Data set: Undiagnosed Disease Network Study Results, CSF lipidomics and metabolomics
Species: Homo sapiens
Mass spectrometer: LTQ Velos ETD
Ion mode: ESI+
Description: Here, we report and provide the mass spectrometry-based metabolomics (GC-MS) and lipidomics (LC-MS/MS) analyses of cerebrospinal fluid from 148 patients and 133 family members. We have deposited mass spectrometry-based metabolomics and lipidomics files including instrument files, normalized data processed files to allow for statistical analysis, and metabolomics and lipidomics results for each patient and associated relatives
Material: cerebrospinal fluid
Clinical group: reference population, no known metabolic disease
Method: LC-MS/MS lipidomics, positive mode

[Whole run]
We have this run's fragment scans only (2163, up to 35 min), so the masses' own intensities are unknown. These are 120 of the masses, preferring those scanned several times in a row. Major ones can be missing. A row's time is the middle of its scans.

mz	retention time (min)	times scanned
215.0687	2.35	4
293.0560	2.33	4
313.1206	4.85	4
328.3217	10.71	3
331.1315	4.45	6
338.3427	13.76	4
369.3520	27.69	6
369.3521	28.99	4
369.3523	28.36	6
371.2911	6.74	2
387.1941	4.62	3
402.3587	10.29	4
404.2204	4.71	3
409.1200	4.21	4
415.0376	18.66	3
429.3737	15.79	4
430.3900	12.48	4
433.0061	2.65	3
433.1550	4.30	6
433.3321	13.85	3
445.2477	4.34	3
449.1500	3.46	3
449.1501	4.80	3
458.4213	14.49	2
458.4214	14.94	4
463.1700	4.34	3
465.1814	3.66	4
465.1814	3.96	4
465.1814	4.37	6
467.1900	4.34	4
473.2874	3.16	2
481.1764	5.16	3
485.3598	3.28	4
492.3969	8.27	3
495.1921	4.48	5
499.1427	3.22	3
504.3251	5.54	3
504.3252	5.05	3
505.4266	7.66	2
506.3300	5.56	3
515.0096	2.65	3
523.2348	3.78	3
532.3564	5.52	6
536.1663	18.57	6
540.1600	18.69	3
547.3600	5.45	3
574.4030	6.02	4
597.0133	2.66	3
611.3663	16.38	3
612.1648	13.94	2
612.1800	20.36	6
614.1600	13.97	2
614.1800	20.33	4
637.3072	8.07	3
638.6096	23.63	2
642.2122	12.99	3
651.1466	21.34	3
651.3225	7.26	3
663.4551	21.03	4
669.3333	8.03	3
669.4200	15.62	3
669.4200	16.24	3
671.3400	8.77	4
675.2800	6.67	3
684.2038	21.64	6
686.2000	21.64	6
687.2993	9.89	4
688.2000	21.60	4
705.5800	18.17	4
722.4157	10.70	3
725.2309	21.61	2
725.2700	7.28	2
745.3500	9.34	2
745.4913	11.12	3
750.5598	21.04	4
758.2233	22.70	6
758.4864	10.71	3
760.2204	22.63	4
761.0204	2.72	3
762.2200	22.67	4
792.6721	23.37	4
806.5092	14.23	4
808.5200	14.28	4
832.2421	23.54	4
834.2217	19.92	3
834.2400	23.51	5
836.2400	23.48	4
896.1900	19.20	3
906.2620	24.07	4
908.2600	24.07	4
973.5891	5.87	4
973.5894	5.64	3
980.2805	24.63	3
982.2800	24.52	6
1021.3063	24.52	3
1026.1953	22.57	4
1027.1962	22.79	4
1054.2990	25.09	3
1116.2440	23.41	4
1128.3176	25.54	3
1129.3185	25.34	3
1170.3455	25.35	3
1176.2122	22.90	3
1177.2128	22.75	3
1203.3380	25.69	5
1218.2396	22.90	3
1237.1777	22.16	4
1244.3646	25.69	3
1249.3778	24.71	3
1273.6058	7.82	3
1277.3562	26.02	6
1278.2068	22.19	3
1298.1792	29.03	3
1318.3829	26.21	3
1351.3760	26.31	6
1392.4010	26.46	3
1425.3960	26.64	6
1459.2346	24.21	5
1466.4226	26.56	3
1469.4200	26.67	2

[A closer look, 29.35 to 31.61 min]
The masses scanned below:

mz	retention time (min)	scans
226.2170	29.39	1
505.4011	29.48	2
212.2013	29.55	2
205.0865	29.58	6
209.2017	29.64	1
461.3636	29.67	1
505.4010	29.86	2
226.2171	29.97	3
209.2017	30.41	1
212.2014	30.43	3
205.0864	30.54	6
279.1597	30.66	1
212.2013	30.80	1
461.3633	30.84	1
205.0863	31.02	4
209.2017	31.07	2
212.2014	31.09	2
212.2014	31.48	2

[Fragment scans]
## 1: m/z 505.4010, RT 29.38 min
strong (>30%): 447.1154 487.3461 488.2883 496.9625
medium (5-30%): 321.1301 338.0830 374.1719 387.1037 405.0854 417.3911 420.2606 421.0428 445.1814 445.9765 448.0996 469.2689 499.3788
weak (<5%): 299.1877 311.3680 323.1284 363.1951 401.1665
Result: Tentative composition C30H53N2O4+. This scan alone may not settle the call.

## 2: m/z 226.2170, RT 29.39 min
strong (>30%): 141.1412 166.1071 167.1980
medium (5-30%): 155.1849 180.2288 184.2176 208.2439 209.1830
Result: Tentative composition C14H28NO+. This scan alone may not settle the call. Much of the strong signal is not assigned to this ion.

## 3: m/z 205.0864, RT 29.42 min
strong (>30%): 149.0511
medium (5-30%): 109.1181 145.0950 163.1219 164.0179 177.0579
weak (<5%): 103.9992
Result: Tentative composition C12H13O3+. This scan alone may not settle the call. Much of the strong signal is not assigned to this ion.

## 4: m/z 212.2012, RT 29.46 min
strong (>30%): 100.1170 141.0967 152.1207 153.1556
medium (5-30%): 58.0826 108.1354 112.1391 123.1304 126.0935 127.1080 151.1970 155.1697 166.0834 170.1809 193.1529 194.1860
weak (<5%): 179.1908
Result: Tentative composition C13H26NO+.

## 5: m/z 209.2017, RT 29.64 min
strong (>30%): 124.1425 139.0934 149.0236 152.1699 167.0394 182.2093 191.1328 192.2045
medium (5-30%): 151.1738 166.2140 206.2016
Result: Tentative composition C13H25N2+. This scan alone may not settle the call.

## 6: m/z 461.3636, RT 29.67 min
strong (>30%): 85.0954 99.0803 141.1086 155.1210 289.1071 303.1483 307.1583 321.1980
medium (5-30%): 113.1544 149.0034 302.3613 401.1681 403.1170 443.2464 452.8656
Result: Tentative composition C29H49O4+. This ion alone may not settle the call. Much of the strong signal is not assigned to this ion.

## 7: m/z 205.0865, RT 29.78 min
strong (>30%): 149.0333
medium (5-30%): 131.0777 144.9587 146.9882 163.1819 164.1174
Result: Tentative composition C12H13O3+. This scan alone may not settle the call. Much of the strong signal is not assigned to this ion.

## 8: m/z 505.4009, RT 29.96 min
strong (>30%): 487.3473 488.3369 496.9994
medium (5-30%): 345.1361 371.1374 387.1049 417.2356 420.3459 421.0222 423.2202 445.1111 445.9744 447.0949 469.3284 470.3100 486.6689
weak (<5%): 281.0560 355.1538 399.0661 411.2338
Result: Tentative composition C30H53N2O4+. This scan alone may not settle the call. Much of the strong signal is not assigned to this ion.

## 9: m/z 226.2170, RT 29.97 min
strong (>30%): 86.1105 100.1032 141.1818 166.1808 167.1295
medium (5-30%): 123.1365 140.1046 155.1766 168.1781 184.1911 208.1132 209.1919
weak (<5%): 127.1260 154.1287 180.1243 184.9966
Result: Tentative composition C14H28NO+. This scan alone may not settle the call. Much of the strong signal is not assigned to this ion.

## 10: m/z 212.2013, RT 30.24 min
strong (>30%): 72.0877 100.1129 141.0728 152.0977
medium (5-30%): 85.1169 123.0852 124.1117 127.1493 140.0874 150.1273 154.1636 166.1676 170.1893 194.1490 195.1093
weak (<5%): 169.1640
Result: Tentative composition C13H26NO+. Much of the strong signal is not assigned to this ion.

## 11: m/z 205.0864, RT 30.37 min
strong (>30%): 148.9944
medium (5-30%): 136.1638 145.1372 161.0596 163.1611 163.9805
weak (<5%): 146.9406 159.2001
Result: Tentative composition C12H13O3+. This scan alone may not settle the call. Much of the strong signal is not assigned to this ion.

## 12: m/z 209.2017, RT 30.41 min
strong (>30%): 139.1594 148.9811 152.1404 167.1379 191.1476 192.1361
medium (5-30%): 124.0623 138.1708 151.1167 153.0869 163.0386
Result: Reads as siloxane background ion. This scan alone may not settle the call. Estimated probability 0.80.

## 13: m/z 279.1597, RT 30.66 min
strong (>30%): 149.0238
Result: Likely formula C16H22O4 ([M+H]+, ion C16H23O4+). Estimated probability 0.78.
Assigned peaks: m/z 149.0238 C8H5O3+

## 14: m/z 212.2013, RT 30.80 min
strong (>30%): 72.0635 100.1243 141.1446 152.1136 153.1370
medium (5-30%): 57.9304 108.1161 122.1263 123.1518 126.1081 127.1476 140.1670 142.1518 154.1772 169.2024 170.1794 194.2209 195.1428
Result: Tentative composition C13H26NO+. Much of the strong signal is not assigned to this ion.

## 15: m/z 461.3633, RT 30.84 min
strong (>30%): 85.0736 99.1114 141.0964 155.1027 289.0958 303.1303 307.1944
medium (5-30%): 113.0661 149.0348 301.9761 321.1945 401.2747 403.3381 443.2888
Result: Tentative composition C29H49O4+. This ion alone may not settle the call. Much of the strong signal is not assigned to this ion.

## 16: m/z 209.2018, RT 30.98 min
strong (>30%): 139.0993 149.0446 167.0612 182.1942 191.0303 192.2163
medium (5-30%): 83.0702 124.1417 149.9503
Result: Reads as siloxane background ion. This scan alone may not settle the call. Estimated probability 0.93.

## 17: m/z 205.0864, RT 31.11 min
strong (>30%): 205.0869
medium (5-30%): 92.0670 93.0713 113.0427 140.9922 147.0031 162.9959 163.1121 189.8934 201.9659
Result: Ion formula C12H13O3+; adduct and structure open. This scan alone may not settle the call.

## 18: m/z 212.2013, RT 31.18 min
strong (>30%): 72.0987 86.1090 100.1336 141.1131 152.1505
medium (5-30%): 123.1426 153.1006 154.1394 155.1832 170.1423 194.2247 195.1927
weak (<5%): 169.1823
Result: Tentative composition C13H26NO+. Much of the strong signal is not assigned to this ion.

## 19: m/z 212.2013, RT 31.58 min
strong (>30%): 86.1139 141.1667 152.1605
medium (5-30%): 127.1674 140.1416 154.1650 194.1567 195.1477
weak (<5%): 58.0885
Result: Tentative composition C13H26NO+. Much of the strong signal is not assigned to this ion.

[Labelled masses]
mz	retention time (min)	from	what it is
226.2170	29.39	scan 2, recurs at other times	tentatively C14H28NO+ (the spectrum may be mixed) (perhaps background, or a peak's tail)
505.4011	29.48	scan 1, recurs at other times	tentatively C30H53N2O4+ (perhaps background, or a peak's tail)
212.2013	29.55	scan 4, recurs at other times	tentatively C13H26NO+ (perhaps background, or a peak's tail)
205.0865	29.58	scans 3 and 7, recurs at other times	tentatively C12H13O3+ (the spectrum may be mixed) (perhaps background, or a peak's tail)
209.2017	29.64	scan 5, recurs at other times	tentatively C13H25N2+ (perhaps background, or a peak's tail)
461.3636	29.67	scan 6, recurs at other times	tentatively C29H49O4+ (the spectrum may be mixed) (perhaps background, or a peak's tail)
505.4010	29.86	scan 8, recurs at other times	tentatively C30H53N2O4+ (the spectrum may be mixed) (perhaps background, or a peak's tail)
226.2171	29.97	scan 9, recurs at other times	tentatively C14H28NO+ (the spectrum may be mixed) (perhaps background, or a peak's tail)
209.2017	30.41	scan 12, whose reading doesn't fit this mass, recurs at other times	no label (perhaps background, or a peak's tail)
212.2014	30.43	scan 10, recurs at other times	tentatively C13H26NO+ (the spectrum may be mixed) (perhaps background, or a peak's tail)
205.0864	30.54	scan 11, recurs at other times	tentatively C12H13O3+ (the spectrum may be mixed) (perhaps background, or a peak's tail)
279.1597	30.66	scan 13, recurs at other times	probably C16H22O4 [M+H]+ (perhaps background, or a peak's tail)
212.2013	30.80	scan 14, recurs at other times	tentatively C13H26NO+ (the spectrum may be mixed) (perhaps background, or a peak's tail)
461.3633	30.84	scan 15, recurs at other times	tentatively C29H49O4+ (the spectrum may be mixed) (perhaps background, or a peak's tail)
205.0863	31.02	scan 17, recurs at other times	probably C12H13O3+ (perhaps background, or a peak's tail)
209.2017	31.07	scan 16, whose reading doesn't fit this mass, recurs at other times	no label (perhaps background, or a peak's tail)
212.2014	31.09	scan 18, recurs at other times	tentatively C13H26NO+ (the spectrum may be mixed) (perhaps background, or a peak's tail)
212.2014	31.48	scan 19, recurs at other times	tentatively C13H26NO+ (the spectrum may be mixed) (perhaps background, or a peak's tail)